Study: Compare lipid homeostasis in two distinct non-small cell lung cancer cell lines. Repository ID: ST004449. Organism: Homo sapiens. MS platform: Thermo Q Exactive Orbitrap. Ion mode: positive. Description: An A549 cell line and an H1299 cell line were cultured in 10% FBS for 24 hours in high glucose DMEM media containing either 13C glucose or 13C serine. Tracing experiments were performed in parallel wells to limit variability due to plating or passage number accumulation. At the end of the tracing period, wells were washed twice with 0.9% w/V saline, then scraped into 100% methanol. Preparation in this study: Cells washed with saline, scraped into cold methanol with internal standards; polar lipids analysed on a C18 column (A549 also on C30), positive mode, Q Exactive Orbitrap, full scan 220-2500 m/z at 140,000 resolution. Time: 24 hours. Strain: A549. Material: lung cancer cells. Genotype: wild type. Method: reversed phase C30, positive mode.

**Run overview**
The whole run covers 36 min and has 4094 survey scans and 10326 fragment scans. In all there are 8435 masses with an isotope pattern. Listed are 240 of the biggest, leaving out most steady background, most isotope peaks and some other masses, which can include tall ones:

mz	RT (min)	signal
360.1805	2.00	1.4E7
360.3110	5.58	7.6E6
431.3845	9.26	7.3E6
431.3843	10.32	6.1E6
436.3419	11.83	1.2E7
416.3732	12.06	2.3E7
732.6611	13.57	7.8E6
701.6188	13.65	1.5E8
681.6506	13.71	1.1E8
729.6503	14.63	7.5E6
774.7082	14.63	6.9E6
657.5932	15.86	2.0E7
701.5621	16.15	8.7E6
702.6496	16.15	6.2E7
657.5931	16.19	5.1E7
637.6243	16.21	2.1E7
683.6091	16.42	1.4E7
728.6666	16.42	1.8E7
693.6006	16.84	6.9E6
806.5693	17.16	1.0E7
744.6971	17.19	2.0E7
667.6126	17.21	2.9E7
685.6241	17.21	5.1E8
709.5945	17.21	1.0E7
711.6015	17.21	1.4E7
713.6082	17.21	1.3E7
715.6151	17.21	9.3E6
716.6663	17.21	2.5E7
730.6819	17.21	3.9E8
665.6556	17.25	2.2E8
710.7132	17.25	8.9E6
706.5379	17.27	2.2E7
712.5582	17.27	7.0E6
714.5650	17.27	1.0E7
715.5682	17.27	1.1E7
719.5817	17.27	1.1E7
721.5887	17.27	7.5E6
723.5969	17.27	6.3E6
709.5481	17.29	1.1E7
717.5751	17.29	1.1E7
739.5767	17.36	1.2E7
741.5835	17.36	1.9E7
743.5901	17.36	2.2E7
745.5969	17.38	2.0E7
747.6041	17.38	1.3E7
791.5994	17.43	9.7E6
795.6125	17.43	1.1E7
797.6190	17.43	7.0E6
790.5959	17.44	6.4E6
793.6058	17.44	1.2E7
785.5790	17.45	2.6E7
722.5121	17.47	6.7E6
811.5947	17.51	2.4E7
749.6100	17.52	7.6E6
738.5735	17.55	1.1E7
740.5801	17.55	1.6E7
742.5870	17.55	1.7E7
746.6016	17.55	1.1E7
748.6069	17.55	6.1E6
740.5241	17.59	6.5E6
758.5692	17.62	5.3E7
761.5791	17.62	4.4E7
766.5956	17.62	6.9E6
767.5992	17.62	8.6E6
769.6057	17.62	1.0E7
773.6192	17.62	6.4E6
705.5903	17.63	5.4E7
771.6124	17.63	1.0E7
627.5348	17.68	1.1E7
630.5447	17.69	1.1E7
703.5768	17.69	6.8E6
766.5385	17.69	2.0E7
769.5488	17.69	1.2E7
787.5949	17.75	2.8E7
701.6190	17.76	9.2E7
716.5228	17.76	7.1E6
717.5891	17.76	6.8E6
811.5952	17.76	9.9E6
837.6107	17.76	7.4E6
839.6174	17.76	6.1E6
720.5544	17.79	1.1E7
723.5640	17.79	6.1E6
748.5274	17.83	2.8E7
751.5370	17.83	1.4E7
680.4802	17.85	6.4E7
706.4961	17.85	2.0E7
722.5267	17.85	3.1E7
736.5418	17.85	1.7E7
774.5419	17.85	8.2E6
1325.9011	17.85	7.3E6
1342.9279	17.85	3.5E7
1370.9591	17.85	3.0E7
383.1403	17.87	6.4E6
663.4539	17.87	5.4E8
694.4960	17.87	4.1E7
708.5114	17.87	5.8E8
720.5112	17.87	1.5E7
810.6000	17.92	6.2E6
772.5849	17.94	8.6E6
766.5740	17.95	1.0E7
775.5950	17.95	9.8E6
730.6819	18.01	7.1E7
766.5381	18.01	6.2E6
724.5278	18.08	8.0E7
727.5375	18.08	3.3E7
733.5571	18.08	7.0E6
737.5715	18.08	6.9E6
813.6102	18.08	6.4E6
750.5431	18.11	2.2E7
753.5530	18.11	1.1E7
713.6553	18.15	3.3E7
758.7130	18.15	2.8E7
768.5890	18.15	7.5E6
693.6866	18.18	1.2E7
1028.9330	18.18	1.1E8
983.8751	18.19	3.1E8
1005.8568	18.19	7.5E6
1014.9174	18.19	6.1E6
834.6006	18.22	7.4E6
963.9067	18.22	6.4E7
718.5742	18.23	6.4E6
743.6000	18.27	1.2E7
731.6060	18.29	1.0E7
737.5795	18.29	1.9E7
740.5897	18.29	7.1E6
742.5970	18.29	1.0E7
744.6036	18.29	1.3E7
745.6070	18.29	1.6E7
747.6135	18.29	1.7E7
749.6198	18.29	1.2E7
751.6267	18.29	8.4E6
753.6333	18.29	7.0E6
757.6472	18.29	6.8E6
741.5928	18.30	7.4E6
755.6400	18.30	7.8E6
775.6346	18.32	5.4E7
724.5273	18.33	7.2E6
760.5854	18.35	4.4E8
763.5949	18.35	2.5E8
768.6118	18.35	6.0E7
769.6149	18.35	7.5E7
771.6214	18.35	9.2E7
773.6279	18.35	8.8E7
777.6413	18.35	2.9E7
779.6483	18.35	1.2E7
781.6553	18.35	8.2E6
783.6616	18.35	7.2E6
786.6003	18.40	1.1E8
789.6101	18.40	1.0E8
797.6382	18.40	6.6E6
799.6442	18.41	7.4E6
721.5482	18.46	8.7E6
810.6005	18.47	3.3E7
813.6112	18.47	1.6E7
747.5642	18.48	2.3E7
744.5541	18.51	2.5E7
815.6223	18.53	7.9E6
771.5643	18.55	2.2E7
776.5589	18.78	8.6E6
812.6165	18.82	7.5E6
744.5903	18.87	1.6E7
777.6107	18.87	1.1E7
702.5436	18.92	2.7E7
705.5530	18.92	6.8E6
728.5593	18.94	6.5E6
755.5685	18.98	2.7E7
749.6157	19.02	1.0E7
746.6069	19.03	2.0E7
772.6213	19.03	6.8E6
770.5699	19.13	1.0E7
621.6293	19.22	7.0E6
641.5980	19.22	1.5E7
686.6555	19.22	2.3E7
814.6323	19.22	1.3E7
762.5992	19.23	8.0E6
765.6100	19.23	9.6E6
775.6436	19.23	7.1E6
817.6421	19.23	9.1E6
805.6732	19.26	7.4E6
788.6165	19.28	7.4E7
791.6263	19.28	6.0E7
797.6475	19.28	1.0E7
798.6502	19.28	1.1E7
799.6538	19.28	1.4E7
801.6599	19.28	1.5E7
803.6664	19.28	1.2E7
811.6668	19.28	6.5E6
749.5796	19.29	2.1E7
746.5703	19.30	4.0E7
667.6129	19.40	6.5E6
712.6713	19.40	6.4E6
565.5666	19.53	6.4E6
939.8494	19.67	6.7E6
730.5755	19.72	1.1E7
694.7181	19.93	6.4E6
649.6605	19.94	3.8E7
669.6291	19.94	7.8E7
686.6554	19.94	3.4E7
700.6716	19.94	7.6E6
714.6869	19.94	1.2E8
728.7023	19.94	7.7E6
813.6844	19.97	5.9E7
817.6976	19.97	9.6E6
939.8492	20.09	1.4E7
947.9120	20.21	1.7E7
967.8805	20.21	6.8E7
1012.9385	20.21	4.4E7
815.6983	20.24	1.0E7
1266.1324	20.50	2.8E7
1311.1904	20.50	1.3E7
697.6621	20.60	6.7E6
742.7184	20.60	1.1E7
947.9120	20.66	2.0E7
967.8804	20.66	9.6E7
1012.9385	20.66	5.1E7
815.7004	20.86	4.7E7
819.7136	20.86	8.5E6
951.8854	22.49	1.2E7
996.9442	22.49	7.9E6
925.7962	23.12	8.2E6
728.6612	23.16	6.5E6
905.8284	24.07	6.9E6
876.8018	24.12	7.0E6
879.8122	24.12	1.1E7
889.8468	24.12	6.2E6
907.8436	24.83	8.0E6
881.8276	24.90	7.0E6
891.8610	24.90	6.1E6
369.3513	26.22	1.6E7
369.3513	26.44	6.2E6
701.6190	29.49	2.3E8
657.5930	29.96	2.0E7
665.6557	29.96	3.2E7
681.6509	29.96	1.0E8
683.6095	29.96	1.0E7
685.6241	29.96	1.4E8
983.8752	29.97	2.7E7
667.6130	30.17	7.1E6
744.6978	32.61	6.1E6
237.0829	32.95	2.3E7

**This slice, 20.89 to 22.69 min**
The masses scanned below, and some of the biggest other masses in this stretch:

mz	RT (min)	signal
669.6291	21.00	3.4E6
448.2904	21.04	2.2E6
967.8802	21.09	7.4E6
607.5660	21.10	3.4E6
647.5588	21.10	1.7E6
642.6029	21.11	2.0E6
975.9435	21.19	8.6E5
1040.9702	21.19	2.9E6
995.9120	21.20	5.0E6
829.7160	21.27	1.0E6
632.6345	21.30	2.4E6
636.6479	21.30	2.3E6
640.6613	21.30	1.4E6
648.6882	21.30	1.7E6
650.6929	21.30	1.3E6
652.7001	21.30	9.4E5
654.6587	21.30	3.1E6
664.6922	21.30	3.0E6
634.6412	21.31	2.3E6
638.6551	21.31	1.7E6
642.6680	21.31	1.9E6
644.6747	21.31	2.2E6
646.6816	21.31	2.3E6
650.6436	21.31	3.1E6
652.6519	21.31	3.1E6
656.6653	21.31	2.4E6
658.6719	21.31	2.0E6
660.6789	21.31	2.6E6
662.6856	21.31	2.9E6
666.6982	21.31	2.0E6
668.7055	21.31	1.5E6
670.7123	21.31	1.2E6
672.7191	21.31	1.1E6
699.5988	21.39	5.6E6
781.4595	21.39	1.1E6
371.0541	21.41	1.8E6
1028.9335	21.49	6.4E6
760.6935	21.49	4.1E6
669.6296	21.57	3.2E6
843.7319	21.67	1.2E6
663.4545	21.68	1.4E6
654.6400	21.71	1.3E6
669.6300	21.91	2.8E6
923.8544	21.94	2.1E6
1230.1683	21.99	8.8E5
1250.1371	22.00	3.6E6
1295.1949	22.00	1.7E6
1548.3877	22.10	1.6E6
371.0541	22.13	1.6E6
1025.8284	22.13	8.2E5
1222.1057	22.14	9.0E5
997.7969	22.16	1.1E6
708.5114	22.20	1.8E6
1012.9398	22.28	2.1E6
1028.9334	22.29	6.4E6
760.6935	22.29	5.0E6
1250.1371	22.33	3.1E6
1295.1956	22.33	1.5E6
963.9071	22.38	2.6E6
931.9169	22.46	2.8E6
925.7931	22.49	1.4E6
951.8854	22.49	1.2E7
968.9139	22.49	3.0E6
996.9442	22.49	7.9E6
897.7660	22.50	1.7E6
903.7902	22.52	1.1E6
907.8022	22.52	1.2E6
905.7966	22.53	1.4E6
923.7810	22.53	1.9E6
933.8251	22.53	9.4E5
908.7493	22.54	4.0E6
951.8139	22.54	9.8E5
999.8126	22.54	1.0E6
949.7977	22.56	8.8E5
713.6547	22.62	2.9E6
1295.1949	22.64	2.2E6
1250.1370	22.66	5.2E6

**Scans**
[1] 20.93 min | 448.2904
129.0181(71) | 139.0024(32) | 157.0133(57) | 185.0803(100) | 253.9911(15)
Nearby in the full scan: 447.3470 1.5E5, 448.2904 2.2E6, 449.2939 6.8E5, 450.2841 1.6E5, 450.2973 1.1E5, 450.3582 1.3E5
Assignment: Tentative composition C22H42NO8+.
Peaks: m/z 129.0181 C5H5O4+ | m/z 157.0133 C6H5O5+ | m/z 185.0803 C9H13O4+

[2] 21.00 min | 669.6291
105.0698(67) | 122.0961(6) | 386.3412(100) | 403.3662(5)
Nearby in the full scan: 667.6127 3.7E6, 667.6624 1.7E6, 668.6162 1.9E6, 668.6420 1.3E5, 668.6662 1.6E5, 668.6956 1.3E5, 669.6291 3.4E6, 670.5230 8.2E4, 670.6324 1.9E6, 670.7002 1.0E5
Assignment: [M+H]+ of C44H80N2O2; a weak lead is CCCCCCCCCCCCCCCCCC(=O)NCc1cccc(CNC(=O)CCCCCCCCCCCCCCCCC)c1 or something close to it.
Peaks: m/z 105.0698 C8H9+ | m/z 122.0961 C8H12N+ | m/z 386.3412 C26H44NO+ | m/z 403.3662 C26H47N2O+

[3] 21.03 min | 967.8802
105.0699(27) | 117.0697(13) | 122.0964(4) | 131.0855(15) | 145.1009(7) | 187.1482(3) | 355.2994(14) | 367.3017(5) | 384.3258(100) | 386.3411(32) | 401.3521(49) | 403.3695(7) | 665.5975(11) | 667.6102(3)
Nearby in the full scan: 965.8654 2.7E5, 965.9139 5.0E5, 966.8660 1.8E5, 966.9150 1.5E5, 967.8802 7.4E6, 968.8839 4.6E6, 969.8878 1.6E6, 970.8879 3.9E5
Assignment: Fragments with one fitting formula: 145.1009 C11H13+, 131.0855 C10H11+, 117.0697 C9H9+, 105.0699 C8H9+.

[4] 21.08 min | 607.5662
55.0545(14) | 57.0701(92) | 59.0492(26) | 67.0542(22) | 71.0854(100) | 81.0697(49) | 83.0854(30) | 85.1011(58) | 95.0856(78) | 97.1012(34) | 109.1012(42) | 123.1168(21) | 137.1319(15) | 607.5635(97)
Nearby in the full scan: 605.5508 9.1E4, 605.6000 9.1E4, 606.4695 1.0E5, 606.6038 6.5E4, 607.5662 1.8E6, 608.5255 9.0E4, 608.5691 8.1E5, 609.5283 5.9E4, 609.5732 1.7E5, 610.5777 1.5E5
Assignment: Composition C39H75O4+; not identified further. Likely class: Glycerolipids.
Peaks: m/z 55.0545 C4H7+ | m/z 57.0701 C4H9+ | m/z 59.0492 C3H7O+ | m/z 67.0542 C5H7+ | m/z 71.0854 C5H11+ | m/z 81.0697 C6H9+ | m/z 83.0854 C6H11+ | m/z 85.1011 C6H13+ | m/z 95.0856 C7H11+ | m/z 97.1012 C7H13+ | m/z 109.1012 C8H13+ | m/z 123.1168 C9H15+ | m/z 137.1319 C10H17+ | m/z 607.5635 C39H75O4+ (precursor)

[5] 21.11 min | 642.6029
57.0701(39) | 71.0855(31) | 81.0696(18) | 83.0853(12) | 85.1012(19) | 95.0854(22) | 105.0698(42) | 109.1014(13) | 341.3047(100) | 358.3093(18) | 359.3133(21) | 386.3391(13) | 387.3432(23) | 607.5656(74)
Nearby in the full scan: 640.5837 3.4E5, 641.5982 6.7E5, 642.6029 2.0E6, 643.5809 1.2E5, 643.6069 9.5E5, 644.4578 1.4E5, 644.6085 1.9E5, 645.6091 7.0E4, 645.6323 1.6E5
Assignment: diacylglycerol; DG 18:0_18:0; C39H76O5; [M+NH4]+. The spectrum gives chain length, not branching or attachment site.
Peaks: m/z 57.0701 C4H9+ | m/z 71.0855 C5H11+ | m/z 81.0696 C6H9+ | m/z 83.0853 C6H11+ | m/z 85.1012 C6H13+ | m/z 95.0854 C7H11+ | m/z 105.0698 C8H9+ | m/z 109.1014 C8H13+ | m/z 341.3047 C21H41O3+ | m/z 359.3133 C21H43O4+ | m/z 607.5656 C39H75O4+

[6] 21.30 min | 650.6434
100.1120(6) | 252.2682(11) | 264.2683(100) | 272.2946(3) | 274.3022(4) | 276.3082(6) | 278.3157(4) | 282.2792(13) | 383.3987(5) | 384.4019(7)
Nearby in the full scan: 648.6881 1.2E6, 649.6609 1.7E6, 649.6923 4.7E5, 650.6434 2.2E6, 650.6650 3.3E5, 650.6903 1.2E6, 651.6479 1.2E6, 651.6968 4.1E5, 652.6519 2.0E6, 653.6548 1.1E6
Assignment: Lipid: Cer 18:1;O2/24:0 (C42H83NO3, [M+H]+).
Peaks: m/z 100.1120 C6H14N+ | m/z 252.2682 C17H34N+ | m/z 264.2683 C18H34N+ | m/z 282.2792 C18H36NO+

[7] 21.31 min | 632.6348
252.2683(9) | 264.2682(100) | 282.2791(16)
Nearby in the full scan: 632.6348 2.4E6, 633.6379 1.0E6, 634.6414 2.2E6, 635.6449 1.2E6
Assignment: Composition C42H82NO2+; not identified further. Likely class: Sphingolipids.
Peaks: m/z 252.2683 C17H34N+ | m/z 264.2682 C18H34N+ | m/z 282.2791 C18H36NO+

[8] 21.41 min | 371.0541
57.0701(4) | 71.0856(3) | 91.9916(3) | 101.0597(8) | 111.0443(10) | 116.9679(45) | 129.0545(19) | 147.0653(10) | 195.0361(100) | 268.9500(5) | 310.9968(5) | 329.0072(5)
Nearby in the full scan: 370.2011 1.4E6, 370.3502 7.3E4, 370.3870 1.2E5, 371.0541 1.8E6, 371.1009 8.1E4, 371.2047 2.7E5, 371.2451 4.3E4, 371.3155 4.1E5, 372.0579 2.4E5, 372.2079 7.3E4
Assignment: Likely metal adduct ion.

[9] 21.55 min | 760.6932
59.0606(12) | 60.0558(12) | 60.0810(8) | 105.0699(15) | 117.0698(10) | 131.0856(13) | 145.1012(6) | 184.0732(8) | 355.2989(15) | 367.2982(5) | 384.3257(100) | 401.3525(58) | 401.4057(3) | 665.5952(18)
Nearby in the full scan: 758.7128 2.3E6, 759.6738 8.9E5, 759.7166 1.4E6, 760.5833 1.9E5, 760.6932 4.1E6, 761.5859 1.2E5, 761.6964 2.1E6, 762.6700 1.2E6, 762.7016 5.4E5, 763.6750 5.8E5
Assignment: Fragments with one fitting formula: 145.1012 C11H13+, 131.0856 C10H11+, 117.0698 C9H9+, 105.0699 C8H9+, 60.0810 C3H10N+, 59.0606 C2H7N2+.

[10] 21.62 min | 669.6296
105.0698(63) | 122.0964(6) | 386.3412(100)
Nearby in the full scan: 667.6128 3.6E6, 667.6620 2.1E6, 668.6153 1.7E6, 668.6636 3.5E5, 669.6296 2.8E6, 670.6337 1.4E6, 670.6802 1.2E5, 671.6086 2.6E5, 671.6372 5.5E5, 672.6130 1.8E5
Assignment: [M+H]+ of C44H80N2O2; a weak lead is CCCCCCCCCCCCCCCCCC(=O)NCc1cccc(CNC(=O)CCCCCCCCCCCCCCCCC)c1 or something close to it.
Peaks: m/z 105.0698 C8H9+ | m/z 122.0964 C8H12N+ | m/z 386.3412 C26H44NO+

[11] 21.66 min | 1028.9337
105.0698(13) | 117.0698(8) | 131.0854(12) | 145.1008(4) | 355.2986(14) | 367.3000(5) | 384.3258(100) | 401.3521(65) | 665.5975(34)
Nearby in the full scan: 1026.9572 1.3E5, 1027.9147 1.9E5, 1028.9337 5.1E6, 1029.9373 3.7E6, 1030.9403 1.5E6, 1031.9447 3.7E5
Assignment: Fragments with one fitting formula: 131.0854 C10H11+, 117.0698 C9H9+, 105.0698 C8H9+.

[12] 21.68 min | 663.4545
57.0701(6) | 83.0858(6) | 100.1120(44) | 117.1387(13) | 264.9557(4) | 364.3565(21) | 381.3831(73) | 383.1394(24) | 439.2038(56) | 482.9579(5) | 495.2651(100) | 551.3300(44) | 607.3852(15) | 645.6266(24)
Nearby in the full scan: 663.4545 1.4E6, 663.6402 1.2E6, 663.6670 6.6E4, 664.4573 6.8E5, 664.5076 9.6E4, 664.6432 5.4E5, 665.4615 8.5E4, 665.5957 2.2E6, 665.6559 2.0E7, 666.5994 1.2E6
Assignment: Tentative composition C42H64O4P+. This spectrum alone may not be enough to confirm it.
Peaks: m/z 57.0701 C4H9+ | m/z 83.0858 C6H11+ | m/z 383.1394 C22H24O4P+ | m/z 439.2038 C26H32O4P+ | m/z 495.2651 C30H40O4P+ | m/z 551.3300 C34H48O4P+
Structure candidates for C42H63O4P [M+H]+, most likely first: 10% Tris(2,4-di-tert-butylphenyl)phosphate, CC(C)(C)c1ccc(OP(=O)(Oc2ccc(C(C)(C)C)cc2C(C)(C)C)Oc2ccc(C(C)(C)C)cc2C(C)(C)C)c(C(C)(C)C)c1 | 3% tris[4-(2,4,4-trimethylpentan-2-yl)phenyl] phosphate, CC(C)(C)CC(C)(C)c1ccc(OP(=O)(Oc2ccc(C(C)(C)CC(C)(C)C)cc2)Oc2ccc(C(C)(C)CC(C)(C)C)cc2)cc1 | 3% tris(4-octylphenyl) phosphate, CCCCCCCCc1ccc(OP(=O)(Oc2ccc(CCCCCCCC)cc2)Oc2ccc(CCCCCCCC)cc2)cc1 | 84% not listed

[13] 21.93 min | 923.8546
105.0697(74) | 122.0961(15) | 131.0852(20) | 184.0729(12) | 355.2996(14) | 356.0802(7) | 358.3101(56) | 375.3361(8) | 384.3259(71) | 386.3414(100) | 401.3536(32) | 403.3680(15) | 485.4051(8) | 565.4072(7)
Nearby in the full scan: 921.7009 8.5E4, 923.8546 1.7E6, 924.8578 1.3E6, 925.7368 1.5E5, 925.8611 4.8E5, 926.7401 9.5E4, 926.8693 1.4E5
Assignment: Fragments with one fitting formula: 131.0852 C10H11+, 122.0961 C8H12N+, 105.0697 C8H9+.

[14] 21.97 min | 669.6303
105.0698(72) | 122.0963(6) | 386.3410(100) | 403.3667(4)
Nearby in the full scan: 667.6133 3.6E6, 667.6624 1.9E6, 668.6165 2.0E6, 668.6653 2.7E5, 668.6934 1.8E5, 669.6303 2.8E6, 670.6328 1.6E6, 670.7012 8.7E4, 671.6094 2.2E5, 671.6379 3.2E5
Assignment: [M+H]+ of C44H80N2O2; a weak lead is CCCCCCCCCCCCCCCCCC(=O)NCc1cccc(CNC(=O)CCCCCCCCCCCCCCCCC)c1 or something close to it.
Peaks: m/z 105.0698 C8H9+ | m/z 122.0963 C8H12N+ | m/z 386.3410 C26H44NO+ | m/z 403.3667 C26H47N2O+

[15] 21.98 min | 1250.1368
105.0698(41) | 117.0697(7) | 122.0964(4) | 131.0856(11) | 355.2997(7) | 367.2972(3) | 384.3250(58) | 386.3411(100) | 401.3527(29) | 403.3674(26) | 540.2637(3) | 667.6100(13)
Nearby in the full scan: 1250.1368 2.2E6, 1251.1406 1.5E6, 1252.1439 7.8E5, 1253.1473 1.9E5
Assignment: Fragments with one fitting formula: 131.0856 C10H11+, 117.0697 C9H9+, 105.0698 C8H9+.

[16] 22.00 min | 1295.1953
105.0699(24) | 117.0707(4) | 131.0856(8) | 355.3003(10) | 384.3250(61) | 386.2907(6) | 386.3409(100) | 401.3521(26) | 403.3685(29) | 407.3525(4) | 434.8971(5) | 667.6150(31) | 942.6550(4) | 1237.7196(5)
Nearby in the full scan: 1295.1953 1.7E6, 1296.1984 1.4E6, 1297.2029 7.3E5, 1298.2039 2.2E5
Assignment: Fragments with one fitting formula: 131.0856 C10H11+, 105.0699 C8H9+.

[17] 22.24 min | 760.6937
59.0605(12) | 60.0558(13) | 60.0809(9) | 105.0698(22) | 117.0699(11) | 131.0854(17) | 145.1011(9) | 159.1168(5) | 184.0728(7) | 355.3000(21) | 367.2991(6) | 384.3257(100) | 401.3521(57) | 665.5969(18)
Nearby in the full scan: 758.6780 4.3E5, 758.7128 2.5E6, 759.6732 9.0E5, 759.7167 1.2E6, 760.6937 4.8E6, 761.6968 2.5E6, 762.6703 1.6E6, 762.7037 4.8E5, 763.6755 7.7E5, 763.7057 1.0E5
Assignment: Fragments with one fitting formula: 145.1011 C11H13+, 131.0854 C10H11+, 117.0699 C9H9+, 105.0698 C8H9+, 60.0809 C3H10N+, 59.0605 C2H7N2+.

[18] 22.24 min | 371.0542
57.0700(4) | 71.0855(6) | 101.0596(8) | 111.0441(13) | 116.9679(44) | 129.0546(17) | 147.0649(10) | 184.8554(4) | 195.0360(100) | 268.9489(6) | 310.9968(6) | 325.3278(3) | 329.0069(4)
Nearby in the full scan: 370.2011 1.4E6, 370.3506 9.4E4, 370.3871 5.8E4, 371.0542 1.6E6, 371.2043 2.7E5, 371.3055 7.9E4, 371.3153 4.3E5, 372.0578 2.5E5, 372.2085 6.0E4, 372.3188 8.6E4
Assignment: Likely metal adduct ion.

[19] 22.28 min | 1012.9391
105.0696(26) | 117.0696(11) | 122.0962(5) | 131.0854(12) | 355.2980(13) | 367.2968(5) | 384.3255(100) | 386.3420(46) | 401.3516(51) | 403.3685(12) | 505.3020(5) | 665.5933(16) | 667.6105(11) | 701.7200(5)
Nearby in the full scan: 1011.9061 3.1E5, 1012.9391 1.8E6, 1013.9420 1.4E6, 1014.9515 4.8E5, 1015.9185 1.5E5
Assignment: Fragments with one fitting formula: 131.0854 C10H11+, 117.0696 C9H9+, 105.0696 C8H9+.

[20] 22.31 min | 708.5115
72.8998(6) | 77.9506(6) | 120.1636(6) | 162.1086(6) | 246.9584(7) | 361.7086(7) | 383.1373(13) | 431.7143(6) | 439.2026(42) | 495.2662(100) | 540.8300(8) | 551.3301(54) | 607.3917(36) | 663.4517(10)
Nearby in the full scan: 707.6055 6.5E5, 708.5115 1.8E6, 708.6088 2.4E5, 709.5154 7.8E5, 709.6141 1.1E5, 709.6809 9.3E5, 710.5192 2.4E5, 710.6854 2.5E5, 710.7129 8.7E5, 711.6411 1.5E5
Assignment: Losses from the precursor: C2H7N to 663.4517.

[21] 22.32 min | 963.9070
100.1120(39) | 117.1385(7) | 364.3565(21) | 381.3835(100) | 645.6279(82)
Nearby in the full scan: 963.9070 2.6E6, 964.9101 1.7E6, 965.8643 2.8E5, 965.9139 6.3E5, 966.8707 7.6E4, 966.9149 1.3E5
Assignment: Fragments with one fitting formula: 117.1385 C6H17N2+, 100.1120 C6H14N+.

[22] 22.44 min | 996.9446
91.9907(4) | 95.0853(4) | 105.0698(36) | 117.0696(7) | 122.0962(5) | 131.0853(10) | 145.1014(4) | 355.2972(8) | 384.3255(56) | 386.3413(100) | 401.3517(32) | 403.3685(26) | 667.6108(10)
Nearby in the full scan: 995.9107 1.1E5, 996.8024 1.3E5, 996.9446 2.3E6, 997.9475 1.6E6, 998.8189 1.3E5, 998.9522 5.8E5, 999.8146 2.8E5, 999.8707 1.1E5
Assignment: Fragments with one fitting formula: 131.0853 C10H11+, 117.0696 C9H9+, 105.0698 C8H9+.

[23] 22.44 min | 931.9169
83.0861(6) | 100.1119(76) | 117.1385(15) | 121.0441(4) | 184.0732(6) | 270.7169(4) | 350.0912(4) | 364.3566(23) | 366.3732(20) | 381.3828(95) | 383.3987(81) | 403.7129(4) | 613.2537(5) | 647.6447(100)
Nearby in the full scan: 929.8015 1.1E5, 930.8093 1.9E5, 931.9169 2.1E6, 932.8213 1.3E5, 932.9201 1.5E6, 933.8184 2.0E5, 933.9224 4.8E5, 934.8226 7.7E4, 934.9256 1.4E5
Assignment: Fragments with one fitting formula: 117.1385 C6H17N2+, 100.1119 C6H14N+, 83.0861 C6H11+.

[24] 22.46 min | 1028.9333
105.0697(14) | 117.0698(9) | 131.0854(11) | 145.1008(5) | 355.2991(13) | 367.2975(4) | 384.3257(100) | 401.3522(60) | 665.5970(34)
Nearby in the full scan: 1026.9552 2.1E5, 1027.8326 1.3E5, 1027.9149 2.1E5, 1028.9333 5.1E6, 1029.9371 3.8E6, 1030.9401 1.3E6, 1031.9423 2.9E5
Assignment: Fragments with one fitting formula: 145.1008 C11H13+, 131.0854 C10H11+, 117.0698 C9H9+, 105.0697 C8H9+.

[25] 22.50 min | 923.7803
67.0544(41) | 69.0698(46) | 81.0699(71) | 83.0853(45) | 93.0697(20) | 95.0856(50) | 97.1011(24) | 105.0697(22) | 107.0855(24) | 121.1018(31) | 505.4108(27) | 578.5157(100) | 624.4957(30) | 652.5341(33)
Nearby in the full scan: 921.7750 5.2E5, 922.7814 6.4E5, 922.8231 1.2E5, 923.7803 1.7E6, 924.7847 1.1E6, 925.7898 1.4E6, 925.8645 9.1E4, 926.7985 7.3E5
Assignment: Fragments with one fitting formula: 121.1018 C9H13+, 107.0855 C8H11+, 105.0697 C8H9+, 97.1011 C7H13+, 95.0856 C7H11+, 93.0697 C7H9+, 83.0853 C6H11+, 81.0699 C6H9+, 69.0698 C5H9+, 67.0544 C5H7+.

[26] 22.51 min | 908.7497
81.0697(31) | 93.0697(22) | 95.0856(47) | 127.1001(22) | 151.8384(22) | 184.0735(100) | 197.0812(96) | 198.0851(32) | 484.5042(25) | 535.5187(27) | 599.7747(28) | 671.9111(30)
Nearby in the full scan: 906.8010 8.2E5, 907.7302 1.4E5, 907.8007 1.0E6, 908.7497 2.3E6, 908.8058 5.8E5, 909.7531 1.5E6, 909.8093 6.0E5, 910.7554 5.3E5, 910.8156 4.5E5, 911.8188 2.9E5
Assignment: Fragments with one fitting formula: 95.0856 C7H11+, 93.0697 C7H9+, 81.0697 C6H9+.

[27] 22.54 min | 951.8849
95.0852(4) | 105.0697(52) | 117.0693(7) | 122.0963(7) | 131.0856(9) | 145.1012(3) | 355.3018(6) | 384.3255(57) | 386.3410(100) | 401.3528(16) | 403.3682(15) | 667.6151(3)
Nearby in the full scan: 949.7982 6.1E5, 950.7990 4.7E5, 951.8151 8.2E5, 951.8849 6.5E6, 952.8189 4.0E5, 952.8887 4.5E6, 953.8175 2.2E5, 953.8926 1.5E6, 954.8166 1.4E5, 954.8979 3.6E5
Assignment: Fragments with one fitting formula: 131.0856 C10H11+, 122.0963 C8H12N+, 117.0693 C9H9+, 105.0697 C8H9+.

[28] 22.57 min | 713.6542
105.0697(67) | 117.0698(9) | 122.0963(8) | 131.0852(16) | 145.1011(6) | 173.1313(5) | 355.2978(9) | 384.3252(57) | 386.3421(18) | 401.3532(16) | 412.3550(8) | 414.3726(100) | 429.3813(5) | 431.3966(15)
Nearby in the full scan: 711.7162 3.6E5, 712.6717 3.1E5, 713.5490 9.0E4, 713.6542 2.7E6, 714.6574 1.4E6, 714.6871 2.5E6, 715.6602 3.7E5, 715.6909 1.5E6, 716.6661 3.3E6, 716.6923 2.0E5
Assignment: Ranked ion formulas (unconfirmed): C46H85N2O3+, score 0.72. If right, neutral C46H84N2O3, [M+H]+. Assuming C46H85N2O3+: peaks explained: 429.3813 C28H49N2O+, 414.3726 C28H48NO+, 412.3550 C28H46NO+, 401.3532 C26H45N2O+, 386.3421 C26H44NO+, 384.3252 C26H42NO+, 355.2978 C25H39O+, 173.1313 C13H17+, 145.1011 C11H13+, 131.0852 C10H11+, 122.0963 C8H12N+, 117.0698 C9H9+, 105.0697 C8H9+.

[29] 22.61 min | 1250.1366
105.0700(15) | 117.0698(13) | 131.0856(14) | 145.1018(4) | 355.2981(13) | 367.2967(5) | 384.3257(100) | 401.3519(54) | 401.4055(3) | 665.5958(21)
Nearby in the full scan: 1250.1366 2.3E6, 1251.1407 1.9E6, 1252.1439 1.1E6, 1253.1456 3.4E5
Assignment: Fragments with one fitting formula: 131.0856 C10H11+, 117.0698 C9H9+, 105.0700 C8H9+.

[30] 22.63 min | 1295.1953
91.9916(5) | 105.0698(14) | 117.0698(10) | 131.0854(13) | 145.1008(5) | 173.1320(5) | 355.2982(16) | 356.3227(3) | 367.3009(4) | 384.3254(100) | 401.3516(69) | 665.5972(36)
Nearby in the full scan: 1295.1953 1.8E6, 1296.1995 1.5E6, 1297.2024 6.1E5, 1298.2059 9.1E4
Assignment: Fragments with one fitting formula: 131.0854 C10H11+, 117.0698 C9H9+, 105.0698 C8H9+.

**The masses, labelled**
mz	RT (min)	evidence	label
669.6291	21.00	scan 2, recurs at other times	tentatively CCCCCCCCCCCCCCCCCC(=O)NCc1cccc(CNC(=O)CCCCCCCCCCCCCCCCC)c1 or an isomer, C44H80N2O2 [M+H]+, usually a lab contaminant (perhaps background, or a peak's tail)
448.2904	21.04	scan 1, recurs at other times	tentatively C22H42NO8+ (perhaps background, or a peak's tail)
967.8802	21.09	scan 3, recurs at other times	unknown (perhaps background, or a peak's tail)
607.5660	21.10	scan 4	C39H75O4+
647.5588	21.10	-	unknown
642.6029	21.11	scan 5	DG 18:0_18:0, C39H76O5 [M+NH4]+
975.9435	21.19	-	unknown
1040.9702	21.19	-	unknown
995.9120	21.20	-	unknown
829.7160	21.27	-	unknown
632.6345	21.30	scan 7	C42H82NO2+
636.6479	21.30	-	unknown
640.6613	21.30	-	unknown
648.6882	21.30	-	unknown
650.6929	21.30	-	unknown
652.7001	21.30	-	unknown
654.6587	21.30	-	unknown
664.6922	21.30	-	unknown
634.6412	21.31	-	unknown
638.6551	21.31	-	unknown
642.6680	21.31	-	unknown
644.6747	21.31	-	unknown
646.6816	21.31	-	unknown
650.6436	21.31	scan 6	Cer 18:1;O2/24:0, C42H83NO3 [M+H]+
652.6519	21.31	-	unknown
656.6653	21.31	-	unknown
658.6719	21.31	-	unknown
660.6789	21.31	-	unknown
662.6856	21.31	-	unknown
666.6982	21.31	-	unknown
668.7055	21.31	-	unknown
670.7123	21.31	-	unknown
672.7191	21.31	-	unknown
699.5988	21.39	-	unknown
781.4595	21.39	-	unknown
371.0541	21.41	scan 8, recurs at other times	probably a metal adduct ion (perhaps background, or a peak's tail)
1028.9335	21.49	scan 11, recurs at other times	unknown (perhaps background, or a peak's tail)
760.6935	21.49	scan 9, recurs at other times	unknown (perhaps background, or a peak's tail)
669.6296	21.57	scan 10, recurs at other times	tentatively CCCCCCCCCCCCCCCCCC(=O)NCc1cccc(CNC(=O)CCCCCCCCCCCCCCCCC)c1 or an isomer, C44H80N2O2 [M+H]+, usually a lab contaminant (perhaps background, or a peak's tail)
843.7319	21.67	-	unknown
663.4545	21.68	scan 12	tentatively C42H64O4P+
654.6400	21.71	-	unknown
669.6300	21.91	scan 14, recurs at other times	tentatively CCCCCCCCCCCCCCCCCC(=O)NCc1cccc(CNC(=O)CCCCCCCCCCCCCCCCC)c1 or an isomer, C44H80N2O2 [M+H]+, usually a lab contaminant (perhaps background, or a peak's tail)
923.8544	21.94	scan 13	unknown
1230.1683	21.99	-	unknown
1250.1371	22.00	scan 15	unknown
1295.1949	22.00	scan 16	unknown
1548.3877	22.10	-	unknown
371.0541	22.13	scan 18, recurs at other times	probably a metal adduct ion (perhaps background, or a peak's tail)
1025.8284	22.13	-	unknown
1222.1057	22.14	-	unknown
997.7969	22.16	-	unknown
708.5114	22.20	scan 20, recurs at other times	unknown (perhaps background, or a peak's tail)
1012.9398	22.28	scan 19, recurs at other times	unknown (perhaps background, or a peak's tail)
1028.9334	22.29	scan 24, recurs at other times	unknown (perhaps background, or a peak's tail)
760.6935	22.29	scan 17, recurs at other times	unknown (perhaps background, or a peak's tail)
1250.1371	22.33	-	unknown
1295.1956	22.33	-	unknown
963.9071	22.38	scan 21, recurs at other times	unknown (perhaps background, or a peak's tail)
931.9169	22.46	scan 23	unknown
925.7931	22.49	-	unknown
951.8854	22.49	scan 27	unknown
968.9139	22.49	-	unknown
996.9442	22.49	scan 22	unknown
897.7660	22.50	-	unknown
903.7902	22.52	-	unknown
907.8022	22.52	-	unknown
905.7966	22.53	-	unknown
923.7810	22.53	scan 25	unknown
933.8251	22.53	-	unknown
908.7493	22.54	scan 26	unknown
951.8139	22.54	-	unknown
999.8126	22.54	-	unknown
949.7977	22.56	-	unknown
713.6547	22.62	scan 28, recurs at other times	unknown (perhaps background, or a peak's tail)
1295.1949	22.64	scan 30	unknown
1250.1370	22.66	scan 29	unknown